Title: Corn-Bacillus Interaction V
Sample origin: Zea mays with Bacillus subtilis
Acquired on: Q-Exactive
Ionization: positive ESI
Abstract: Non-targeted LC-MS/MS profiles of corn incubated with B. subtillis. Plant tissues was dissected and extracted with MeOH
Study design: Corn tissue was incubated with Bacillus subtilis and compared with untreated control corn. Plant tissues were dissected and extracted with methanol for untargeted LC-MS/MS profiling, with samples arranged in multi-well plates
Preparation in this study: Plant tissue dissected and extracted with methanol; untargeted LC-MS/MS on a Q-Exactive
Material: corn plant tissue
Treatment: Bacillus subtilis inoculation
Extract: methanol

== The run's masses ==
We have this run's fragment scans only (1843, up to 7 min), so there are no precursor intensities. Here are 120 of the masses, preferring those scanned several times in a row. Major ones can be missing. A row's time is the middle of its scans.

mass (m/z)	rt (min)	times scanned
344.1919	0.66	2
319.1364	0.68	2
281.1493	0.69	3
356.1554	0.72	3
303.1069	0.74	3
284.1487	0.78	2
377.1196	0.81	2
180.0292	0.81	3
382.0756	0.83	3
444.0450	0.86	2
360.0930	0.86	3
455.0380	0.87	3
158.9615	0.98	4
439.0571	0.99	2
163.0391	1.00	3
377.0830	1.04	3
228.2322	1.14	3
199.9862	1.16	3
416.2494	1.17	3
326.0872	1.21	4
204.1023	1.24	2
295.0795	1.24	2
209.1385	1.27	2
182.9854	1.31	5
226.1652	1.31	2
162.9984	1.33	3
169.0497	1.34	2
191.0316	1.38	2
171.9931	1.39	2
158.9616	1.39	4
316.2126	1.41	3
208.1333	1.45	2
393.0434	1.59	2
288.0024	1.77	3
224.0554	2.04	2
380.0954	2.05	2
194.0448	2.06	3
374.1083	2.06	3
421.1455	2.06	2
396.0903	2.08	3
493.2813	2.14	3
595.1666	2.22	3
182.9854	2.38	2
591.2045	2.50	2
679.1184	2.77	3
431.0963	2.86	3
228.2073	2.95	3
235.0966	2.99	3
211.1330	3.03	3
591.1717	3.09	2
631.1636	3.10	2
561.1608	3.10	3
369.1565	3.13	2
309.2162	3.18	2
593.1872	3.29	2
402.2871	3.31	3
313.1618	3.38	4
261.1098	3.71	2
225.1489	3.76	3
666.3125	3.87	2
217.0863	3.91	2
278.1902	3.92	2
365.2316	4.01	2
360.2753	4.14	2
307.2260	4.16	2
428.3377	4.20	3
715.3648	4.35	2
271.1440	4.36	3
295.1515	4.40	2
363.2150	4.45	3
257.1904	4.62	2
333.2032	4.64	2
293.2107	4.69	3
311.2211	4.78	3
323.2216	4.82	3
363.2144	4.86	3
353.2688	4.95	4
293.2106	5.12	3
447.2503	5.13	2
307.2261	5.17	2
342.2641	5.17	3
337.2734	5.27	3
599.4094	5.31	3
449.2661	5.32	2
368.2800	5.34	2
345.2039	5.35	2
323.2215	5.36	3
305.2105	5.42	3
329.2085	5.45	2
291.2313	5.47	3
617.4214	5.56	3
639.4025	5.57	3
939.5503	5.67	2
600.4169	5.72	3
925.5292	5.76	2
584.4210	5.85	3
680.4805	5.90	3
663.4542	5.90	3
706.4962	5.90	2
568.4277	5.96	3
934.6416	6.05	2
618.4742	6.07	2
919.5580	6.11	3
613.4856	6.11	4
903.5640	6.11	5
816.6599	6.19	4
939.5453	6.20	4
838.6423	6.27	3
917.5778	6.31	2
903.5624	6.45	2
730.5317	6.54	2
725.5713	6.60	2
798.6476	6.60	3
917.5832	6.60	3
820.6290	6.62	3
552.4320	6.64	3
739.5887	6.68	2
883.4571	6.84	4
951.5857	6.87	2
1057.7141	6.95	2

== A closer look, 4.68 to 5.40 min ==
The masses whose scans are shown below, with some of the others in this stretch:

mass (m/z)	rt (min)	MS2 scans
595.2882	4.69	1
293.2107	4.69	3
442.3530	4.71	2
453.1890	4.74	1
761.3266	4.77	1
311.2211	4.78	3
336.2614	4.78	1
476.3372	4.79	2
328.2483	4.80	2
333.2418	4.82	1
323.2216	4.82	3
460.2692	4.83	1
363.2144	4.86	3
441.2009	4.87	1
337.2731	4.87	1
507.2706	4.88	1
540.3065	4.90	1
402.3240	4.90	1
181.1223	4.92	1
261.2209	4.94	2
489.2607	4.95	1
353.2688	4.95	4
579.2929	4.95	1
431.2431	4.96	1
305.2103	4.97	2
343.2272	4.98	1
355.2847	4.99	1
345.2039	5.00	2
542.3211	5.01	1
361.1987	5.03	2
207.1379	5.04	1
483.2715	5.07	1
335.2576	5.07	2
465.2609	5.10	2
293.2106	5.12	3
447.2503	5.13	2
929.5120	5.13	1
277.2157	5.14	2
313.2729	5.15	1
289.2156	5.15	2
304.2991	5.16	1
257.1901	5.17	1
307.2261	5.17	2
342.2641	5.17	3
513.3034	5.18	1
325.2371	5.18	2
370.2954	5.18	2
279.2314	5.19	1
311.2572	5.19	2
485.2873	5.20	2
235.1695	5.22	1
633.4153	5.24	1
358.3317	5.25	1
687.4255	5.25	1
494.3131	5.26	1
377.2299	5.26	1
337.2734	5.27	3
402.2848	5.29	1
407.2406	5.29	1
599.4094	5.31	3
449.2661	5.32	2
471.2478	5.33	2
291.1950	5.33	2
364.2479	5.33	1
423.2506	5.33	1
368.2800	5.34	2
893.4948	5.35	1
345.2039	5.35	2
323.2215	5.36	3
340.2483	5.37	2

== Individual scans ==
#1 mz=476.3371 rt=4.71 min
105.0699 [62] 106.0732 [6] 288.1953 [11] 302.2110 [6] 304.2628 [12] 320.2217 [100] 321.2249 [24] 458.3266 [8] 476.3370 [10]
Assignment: Ion formula probably C28H46NO5+. This scan alone may not settle the call. (p = 0.85).
Annotated peaks:
- 105.0699 C8H9+
- 288.1953 C18H26NO2+
- 302.2110 C19H28NO2+
- 304.2628 C20H34NO+
- 320.2217 C19H30NO3+
- 458.3266 C28H44NO4+ (H2O lost)
- 476.3370 C28H46NO5+ precursor

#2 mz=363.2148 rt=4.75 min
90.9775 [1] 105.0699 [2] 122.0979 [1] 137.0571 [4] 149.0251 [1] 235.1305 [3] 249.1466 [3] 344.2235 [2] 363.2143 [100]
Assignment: C19H32NaO5+; most likely C19H32O5 as [M+Na]+. No structure assigned. (p = 0.73).
Annotated peaks:
- 105.0699 C8H9+
- 137.0571 C6H10NaO2+
- 235.1305 C12H20NaO3+
- 249.1466 C13H22NaO3+
- 363.2143 C19H32NaO5+ precursor

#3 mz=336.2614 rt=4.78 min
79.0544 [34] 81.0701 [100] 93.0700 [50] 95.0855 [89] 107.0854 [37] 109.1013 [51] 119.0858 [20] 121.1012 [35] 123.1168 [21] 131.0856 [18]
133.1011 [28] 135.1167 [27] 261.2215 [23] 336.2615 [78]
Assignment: C21H35O3+; most likely C21H34O3 as [M+H]+. No structure assigned. What was isolated is the M+1 isotope of that ion. (p = 0.71)

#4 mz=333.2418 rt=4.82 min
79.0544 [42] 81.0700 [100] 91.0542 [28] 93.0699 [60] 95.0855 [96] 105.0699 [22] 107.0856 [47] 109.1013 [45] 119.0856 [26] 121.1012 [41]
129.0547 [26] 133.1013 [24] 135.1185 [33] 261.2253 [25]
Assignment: Ion formula C21H33O3+; adduct and structure open. (p = 1.00).
Annotated peaks:
- 79.0544 C6H7+
- 81.0700 C6H9+
- 91.0542 C7H7+
- 93.0699 C7H9+
- 95.0855 C7H11+
- 105.0699 C8H9+
- 107.0856 C8H11+
- 109.1013 C8H13+
- 119.0856 C9H11+
- 121.1012 C9H13+
- 129.0547 C6H9O3+
- 133.1013 C10H13+

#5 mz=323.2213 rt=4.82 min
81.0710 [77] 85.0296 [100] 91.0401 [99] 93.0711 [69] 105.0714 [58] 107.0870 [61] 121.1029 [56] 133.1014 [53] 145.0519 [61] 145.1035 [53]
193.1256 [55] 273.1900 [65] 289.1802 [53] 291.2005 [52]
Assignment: Ion formula C19H31O4+; adduct and structure open. This scan alone may not settle the call. Some main peaks are unassigned, so the spectrum may be mixed.

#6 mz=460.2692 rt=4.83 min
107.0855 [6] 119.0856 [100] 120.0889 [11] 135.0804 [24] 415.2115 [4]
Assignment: C26H38NO6+; most likely C26H34O6 as [M+NH4]+. No structure assigned. This scan alone may not settle the call. (p = 0.71).
Annotated peaks:
- 107.0855 C8H11+
- 119.0856 C9H11+
- 135.0804 C9H11O+
- 415.2115 C24H31O6+ (C2H7N lost)

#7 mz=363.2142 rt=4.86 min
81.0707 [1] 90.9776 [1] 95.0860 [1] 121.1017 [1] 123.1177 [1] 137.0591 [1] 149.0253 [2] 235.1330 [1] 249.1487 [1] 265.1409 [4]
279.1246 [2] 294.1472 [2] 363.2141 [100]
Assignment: C19H32NaO5+; most likely C19H32O5 as [M+Na]+. No structure assigned. (p = 0.72).
Annotated peaks:
- 81.0707 C6H9+
- 95.0860 C7H11+
- 121.1017 C9H13+
- 123.1177 C9H15+
- 137.0591 C8H9O2+
- 235.1330 C14H19O3+
- 249.1487 C15H21O3+
- 265.1409 C13H22NaO4+ (C6H10O lost)
- 363.2141 C19H32NaO5+ precursor

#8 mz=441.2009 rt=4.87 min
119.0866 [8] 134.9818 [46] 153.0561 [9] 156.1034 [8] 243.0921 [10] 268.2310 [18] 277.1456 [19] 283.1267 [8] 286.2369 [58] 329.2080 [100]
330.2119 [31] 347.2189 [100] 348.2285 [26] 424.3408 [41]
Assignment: No formula scored well. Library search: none.

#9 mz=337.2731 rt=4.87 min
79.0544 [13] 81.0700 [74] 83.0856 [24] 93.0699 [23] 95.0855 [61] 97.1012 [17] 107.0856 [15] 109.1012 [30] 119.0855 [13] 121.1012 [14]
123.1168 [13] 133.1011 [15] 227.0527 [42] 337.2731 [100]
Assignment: Ion formula probably C21H37O3+. This scan alone may not settle the call. (p = 0.83).
Annotated peaks:
- 79.0544 C6H7+
- 81.0700 C6H9+
- 83.0856 C6H11+
- 93.0699 C7H9+
- 95.0855 C7H11+
- 97.1012 C7H13+
- 107.0856 C8H11+
- 109.1012 C8H13+
- 119.0855 C9H11+
- 121.1012 C9H13+
- 123.1168 C9H15+
- 133.1011 C10H13+
- 337.2731 C21H37O3+ precursor

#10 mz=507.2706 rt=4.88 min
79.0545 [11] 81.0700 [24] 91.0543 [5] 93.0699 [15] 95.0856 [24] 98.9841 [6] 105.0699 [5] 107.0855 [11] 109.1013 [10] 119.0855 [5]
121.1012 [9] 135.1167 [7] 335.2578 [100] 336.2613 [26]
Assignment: Tentatively the lipid LPG 18:3 (C24H43O9P, [M+H]+). (p = 0.60).
Annotated peaks:
- 79.0545 C6H7+
- 81.0700 C6H9+
- 91.0543 C7H7+
- 93.0699 C7H9+
- 95.0856 C7H11+
- 98.9841 H4O4P+
- 105.0699 C8H9+
- 107.0855 C8H11+
- 109.1013 C8H13+
- 119.0855 C9H11+
- 121.1012 C9H13+
- 135.1167 C10H15+
- 335.2578 C21H35O3+

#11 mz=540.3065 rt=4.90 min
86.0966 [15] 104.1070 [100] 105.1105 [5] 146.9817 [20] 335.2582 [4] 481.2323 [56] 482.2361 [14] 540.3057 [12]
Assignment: C26H48NNaO7P+; most likely C26H48NO7P as [M+Na]+. No structure assigned. (p = 0.99). Likely class: Glycerophospholipids.
Annotated peaks:
- 86.0966 C5H12N+
- 104.1070 C5H14NO+
- 146.9817 C2H5NaO4P+
- 335.2582 C21H35O3+
- 481.2323 C23H39NaO7P+ (C3H9N lost)
- 540.3057 C26H48NNaO7P+ precursor

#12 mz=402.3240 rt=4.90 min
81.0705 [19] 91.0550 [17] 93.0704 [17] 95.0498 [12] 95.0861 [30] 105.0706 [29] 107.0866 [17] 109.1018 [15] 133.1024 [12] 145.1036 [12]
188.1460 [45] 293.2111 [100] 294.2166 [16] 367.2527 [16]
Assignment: By mass alone: 109.1018 C8H13+, 95.0861 C7H11+, 95.0498 C6H7O+, 93.0704 C7H9+, 81.0705 C6H9+. No formula scored well. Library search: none.

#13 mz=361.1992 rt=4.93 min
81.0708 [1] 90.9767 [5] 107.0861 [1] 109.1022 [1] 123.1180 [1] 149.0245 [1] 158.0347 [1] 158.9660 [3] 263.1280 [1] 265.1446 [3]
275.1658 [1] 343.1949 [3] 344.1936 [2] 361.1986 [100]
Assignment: Ion formula probably C19H30NaO5+. Another ion of the same compound would help confirm this.

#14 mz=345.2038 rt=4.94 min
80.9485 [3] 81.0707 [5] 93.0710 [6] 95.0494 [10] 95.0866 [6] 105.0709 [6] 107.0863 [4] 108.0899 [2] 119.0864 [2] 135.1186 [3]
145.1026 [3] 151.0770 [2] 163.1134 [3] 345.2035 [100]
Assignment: Ion formula C19H30NaO4+; adduct and structure open. This scan alone may not settle the call.

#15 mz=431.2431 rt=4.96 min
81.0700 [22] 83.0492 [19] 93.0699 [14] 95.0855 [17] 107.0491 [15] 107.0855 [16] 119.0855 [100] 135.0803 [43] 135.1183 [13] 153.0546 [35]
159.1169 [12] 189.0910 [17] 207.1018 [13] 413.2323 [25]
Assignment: Ion formula C25H35O6+; adduct and structure open. (p = 1.00).
Annotated peaks:
- 81.0700 C6H9+
- 83.0492 C5H7O+
- 93.0699 C7H9+
- 95.0855 C7H11+
- 107.0491 C7H7O+
- 107.0855 C8H11+
- 119.0855 C9H11+
- 135.0803 C9H11O+
- 153.0546 C8H9O3+
- 159.1169 C12H15+
- 189.0910 C12H13O2+
- 207.1018 C12H15O3+
- 413.2323 C25H33O5+ (H2O lost)

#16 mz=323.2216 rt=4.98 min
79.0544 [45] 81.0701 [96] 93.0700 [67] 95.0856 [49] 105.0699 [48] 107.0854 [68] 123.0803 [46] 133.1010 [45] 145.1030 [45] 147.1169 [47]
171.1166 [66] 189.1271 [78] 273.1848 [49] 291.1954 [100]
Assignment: Tentatively the lipid FA 18:4;O2 methyl ester (C19H30O4, [M+H]+). (p = 0.50).
Annotated peaks:
- 79.0544 C6H7+
- 81.0701 C6H9+
- 93.0700 C7H9+
- 95.0856 C7H11+
- 105.0699 C8H9+
- 107.0854 C8H11+
- 123.0803 C8H11O+
- 133.1010 C10H13+
- 147.1169 C11H15+
- 171.1166 C13H15+
- 189.1271 C13H17O+
- 273.1848 C18H25O2+
- 291.1954 C18H27O3+ (CH4O lost)

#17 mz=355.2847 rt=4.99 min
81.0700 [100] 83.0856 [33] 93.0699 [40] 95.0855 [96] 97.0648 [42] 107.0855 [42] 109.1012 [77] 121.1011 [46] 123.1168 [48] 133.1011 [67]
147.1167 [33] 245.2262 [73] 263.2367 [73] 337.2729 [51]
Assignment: Ion formula C21H39O4+; adduct and structure open. (p = 1.00).
Annotated peaks:
- 81.0700 C6H9+
- 83.0856 C6H11+
- 93.0699 C7H9+
- 95.0855 C7H11+
- 97.0648 C6H9O+
- 107.0855 C8H11+
- 109.1012 C8H13+
- 121.1011 C9H13+
- 123.1168 C9H15+
- 133.1011 C10H13+
- 147.1167 C11H15+
- 245.2262 C18H29+
- 263.2367 C18H31O+ (C3H8O3 lost)
- 337.2729 C21H37O3+ (H2O lost)

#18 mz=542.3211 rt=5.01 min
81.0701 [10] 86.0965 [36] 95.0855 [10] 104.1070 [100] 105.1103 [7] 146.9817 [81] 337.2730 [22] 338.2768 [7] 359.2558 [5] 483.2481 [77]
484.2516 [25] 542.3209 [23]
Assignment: Ion formula C26H50NNaO7P+; adduct and structure open. (p = 0.99). Likely class: Glycerophospholipids.
Annotated peaks:
- 81.0701 C6H9+
- 86.0965 C5H12N+
- 95.0855 C7H11+
- 104.1070 C5H14NO+
- 146.9817 C2H5NaO4P+
- 337.2730 C21H37O3+
- 359.2558 C21H36NaO3+
- 483.2481 C23H41NaO7P+ (C3H9N lost)
- 542.3209 C26H50NNaO7P+ precursor

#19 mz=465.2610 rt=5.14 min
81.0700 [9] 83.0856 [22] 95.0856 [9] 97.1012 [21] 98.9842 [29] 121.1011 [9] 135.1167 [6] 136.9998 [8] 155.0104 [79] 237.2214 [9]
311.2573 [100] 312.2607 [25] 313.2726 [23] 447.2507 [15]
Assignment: Ion formula probably C22H42O8P+. (p = 0.81). Likely class: Glycerophospholipids.
Annotated peaks:
- 81.0700 C6H9+
- 83.0856 C6H11+
- 95.0856 C7H11+
- 97.1012 C7H13+
- 98.9842 H4O4P+
- 121.1011 C9H13+
- 135.1167 C10H15+
- 136.9998 C3H6O4P+
- 155.0104 C3H8O5P+
- 237.2214 C16H29O+
- 311.2573 C19H35O3+
- 313.2726 C19H37O3+
- 447.2507 C22H40O7P+ (H2O lost)

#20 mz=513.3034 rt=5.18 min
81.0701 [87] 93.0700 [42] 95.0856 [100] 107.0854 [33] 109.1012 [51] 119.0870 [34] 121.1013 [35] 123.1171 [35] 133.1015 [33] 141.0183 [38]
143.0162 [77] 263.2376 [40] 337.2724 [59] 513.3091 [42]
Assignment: Tentatively CCCCCCCCC=CCCCCCCCC(=O)OCC(O)COC(=O)CC(O)(CC(=O)O)C(=O)O or a related isomer (C27H46O10, [M+H-H2O]+). (p = 0.50). Likely class: Fatty Acyls.
Annotated peaks:
- 81.0701 C6H9+
- 93.0700 C7H9+
- 95.0856 C7H11+
- 107.0854 C8H11+
- 109.1012 C8H13+
- 121.1013 C9H13+
- 123.1171 C9H15+
- 133.1015 C10H13+
- 141.0183 C6H5O4+
- 263.2376 C18H31O+
- 337.2724 C21H37O3+
- 513.3091 C27H45O9+ precursor

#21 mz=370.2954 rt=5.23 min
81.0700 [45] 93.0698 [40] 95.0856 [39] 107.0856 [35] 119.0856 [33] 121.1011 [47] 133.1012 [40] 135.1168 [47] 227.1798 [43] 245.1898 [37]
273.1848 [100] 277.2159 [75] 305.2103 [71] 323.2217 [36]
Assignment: Ion formula C21H40NO4+; adduct and structure open. (p = 0.95).
Annotated peaks:
- 81.0700 C6H9+
- 93.0698 C7H9+
- 95.0856 C7H11+
- 107.0856 C8H11+
- 119.0856 C9H11+
- 121.1011 C9H13+
- 133.1012 C10H13+
- 135.1168 C10H15+
- 277.2159 C18H29O2+

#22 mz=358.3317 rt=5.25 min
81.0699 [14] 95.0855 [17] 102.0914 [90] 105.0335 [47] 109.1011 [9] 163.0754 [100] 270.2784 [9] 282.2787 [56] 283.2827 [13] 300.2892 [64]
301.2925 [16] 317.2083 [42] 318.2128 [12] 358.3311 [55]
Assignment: C21H44NO3+; most likely C21H43NO3 as [M+H]+. No structure assigned. (p = 0.78).
Annotated peaks:
- 81.0699 C6H9+
- 95.0855 C7H11+
- 102.0914 C5H12NO+
- 109.1011 C8H13+
- 270.2784 C17H36NO+ (C4H8O2 lost)
- 282.2787 C18H36NO+ (C3H8O2 lost)
- 300.2892 C18H38NO2+ (C3H6O lost)
- 358.3311 C21H44NO3+ precursor

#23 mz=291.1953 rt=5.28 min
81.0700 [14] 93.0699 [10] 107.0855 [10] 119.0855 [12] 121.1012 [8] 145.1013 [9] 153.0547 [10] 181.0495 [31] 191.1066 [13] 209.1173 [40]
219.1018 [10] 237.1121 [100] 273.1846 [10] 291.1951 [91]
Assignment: Ion formula C18H27O3+; adduct and structure open.

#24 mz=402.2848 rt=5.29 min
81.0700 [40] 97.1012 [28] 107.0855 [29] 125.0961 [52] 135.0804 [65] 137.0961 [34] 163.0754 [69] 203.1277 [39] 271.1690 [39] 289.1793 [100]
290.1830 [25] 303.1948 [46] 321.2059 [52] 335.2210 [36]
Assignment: C21H40NO6+; most likely C21H36O6 as [M+NH4]+. No structure assigned. (p = 0.97).
Annotated peaks:
- 81.0700 C6H9+
- 97.1012 C7H13+
- 107.0855 C8H11+
- 125.0961 C8H13O+
- 135.0804 C9H11O+
- 137.0961 C9H13O+
- 163.0754 C10H11O2+
- 203.1277 C10H19O4+
- 271.1690 C18H23O2+
- 289.1793 C18H25O3+
- 303.1948 C19H27O3+
- 321.2059 C19H29O4+
- 335.2210 C20H31O4+

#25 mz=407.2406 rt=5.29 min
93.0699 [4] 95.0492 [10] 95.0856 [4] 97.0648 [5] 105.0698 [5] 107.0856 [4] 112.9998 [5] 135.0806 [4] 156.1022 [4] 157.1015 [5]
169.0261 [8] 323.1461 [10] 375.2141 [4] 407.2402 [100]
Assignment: Comes out with scan 24, and together they fit one molecule, C21H36O6, as [M+NH4]+ there and [M+Na]+ here. That would make the ion C21H36NaO6+.
Annotated peaks:
- 93.0699 C7H9+
- 95.0492 C6H7O+
- 95.0856 C7H11+
- 97.0648 C6H9O+
- 105.0698 C8H9+
- 107.0856 C8H11+
- 135.0806 C9H11O+
- 157.1015 C12H13+
- 323.1461 C15H24NaO6+ (C6H12 lost)
- 375.2141 C20H32NaO5+ (CH4O lost)
- 407.2402 C21H36NaO6+ precursor

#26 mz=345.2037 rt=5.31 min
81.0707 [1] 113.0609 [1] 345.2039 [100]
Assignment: Ion formula C19H30NaO4+; adduct and structure open. This scan alone may not settle the call.

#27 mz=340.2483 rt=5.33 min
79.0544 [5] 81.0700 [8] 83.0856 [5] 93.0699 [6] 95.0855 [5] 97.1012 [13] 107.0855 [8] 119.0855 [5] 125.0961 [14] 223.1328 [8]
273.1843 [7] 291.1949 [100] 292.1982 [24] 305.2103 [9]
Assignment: Tentatively the lipid FA 18:4;O2 methyl ester (C19H30O4, [M+NH4]+). (p = 0.56).
Annotated peaks:
- 79.0544 C6H7+
- 81.0700 C6H9+
- 83.0856 C6H11+
- 93.0699 C7H9+
- 95.0855 C7H11+
- 97.1012 C7H13+
- 107.0855 C8H11+
- 119.0855 C9H11+
- 125.0961 C8H13O+
- 223.1328 C13H19O3+
- 273.1843 C18H25O2+
- 291.1949 C18H27O3+
- 305.2103 C19H29O3+ (H2O + NH3 lost)

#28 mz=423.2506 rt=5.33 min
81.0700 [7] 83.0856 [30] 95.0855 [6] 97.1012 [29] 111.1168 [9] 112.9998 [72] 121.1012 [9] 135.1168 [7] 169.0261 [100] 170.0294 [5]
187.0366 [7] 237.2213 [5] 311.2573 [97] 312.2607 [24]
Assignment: C20H40O7P+; most likely C20H39O7P as [M+H]+. No structure assigned. (p = 0.94). Likely class: Glycerophospholipids.
Annotated peaks:
- 81.0700 C6H9+
- 83.0856 C6H11+
- 95.0855 C7H11+
- 97.1012 C7H13+
- 111.1168 C8H15+
- 112.9998 CH6O4P+
- 121.1012 C9H13+
- 135.1168 C10H15+
- 169.0261 C4H10O5P+
- 187.0366 C4H12O6P+
- 237.2213 C16H29O+
- 311.2573 C19H35O3+
Chance of each structure for C20H39O7P [M+H]+:
- CCCCCCC=CCCCCCCCC(=O)OCC(O)COP(=O)(O)OC (in silico): 18%
- something else: 82%

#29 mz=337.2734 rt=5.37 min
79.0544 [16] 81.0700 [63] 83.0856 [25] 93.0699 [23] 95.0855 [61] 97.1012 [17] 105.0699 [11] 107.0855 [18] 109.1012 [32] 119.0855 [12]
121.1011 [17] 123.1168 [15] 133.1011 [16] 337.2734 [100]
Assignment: Tentatively the lipid MG 18:2 (C21H38O4, [M+H-H2O]+). (p = 0.58).
Annotated peaks:
- 79.0544 C6H7+
- 81.0700 C6H9+
- 83.0856 C6H11+
- 93.0699 C7H9+
- 95.0855 C7H11+
- 97.1012 C7H13+
- 105.0699 C8H9+
- 107.0855 C8H11+
- 109.1012 C8H13+
- 119.0855 C9H11+
- 121.1011 C9H13+
- 123.1168 C9H15+
- 133.1011 C10H13+
- 337.2734 C21H37O3+ precursor

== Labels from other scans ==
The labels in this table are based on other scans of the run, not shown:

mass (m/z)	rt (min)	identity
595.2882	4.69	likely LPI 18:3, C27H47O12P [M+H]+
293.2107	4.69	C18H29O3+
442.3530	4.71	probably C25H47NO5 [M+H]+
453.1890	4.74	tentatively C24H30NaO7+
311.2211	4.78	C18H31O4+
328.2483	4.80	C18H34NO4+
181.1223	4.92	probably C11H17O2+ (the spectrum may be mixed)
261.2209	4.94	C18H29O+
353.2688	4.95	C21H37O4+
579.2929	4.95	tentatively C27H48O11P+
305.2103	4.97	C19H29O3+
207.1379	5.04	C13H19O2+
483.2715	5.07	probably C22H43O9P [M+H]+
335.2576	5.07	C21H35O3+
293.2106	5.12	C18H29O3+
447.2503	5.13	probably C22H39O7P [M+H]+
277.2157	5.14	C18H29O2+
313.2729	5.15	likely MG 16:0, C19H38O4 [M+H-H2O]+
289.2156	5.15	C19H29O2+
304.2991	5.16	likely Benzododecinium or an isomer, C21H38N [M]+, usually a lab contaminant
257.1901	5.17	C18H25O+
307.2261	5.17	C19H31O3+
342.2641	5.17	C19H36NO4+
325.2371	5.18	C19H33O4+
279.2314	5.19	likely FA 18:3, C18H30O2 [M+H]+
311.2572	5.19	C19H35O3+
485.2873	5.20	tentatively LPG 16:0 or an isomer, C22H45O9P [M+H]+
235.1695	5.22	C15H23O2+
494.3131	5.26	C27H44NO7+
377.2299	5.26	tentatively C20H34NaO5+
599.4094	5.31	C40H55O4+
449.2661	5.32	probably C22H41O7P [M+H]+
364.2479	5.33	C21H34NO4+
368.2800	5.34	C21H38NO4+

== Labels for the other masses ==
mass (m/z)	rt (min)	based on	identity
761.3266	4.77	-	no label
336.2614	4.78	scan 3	perhaps an isotope peak of C21H35O3+
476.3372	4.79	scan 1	tentatively C28H46NO5+
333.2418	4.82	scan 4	C21H33O3+
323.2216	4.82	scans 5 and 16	tentatively FA 18:4;O2 methyl ester, C19H30O4 [M+H]+
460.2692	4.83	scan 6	probably C26H34O6 [M+NH4]+
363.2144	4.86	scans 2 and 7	probably C19H32O5 [M+Na]+
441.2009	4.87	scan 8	no label
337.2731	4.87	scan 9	tentatively C21H37O3+
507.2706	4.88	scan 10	tentatively LPG 18:3, C24H43O9P [M+H]+
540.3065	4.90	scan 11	probably C26H48NO7P [M+Na]+
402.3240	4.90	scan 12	no label
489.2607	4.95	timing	probably [M+H-H2O]+ of the molecule that gives 507.2706 (tentatively LPG 18:3)
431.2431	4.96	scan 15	C25H35O6+
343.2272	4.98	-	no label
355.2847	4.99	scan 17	C21H39O4+
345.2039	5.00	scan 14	probably C19H30NaO4+
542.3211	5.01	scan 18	C26H50NNaO7P+
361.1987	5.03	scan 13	tentatively C19H30NaO5+
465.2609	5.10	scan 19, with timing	probably [M+H-H2O]+ of the molecule that gives 483.2715 (C22H43O9P)
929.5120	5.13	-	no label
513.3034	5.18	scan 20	tentatively CCCCCCCCC=CCCCCCCCC(=O)OCC(O)COC(=O)CC(O)(CC(=O)O)C(=O)O or an isomer, C27H46O10 [M+H-H2O]+
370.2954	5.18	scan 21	C21H40NO4+
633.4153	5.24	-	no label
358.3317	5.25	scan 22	probably C21H43NO3 [M+H]+
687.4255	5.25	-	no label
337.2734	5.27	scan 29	tentatively MG 18:2, C21H38O4 [M+H-H2O]+
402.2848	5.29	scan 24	probably C21H36O6 [M+NH4]+
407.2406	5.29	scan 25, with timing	probably [M+Na]+ of the molecule that gives 402.2848 (C21H36O6)
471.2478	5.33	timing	probably [M+Na]+ of the molecule that gives 449.2661 (C22H41O7P)
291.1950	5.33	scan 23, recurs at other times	probably C18H27O3+ (perhaps background, or a peak's tail)
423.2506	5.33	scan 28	probably C20H39O7P [M+H]+
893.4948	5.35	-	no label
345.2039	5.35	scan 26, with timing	probably [M+Na]+ of the molecule that gives 340.2483 (tentatively FA 18:4;O2 methyl ester)
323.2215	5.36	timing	probably [M+H]+ of the molecule that gives 340.2483 (tentatively FA 18:4;O2 methyl ester)
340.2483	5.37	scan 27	tentatively FA 18:4;O2 methyl ester, C19H30O4 [M+NH4]+

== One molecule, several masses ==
- At 4.88 min, 2 masses probably come from one molecule, tentatively LPG 18:3 (C24H43O9P): 507.2706 [M+H]+ and 489.2607 [M+H-H2O]+.
- At 5.07 min, 2 masses probably come from one molecule, C22H43O9P: 483.2715 [M+H]+ and 465.2609 [M+H-H2O]+.
- At 5.29 min, 2 masses probably come from one molecule, C21H36O6: 402.2848 [M+NH4]+ and 407.2406 [M+Na]+.
- At 5.32 min, 2 masses probably come from one molecule, C22H41O7P: 449.2661 [M+H]+ and 471.2478 [M+Na]+.
- At 5.37 min, 3 masses probably come from one molecule, tentatively FA 18:4;O2 methyl ester (C19H30O4): 340.2483 [M+NH4]+, 323.2215 [M+H]+ and 345.2039 [M+Na]+.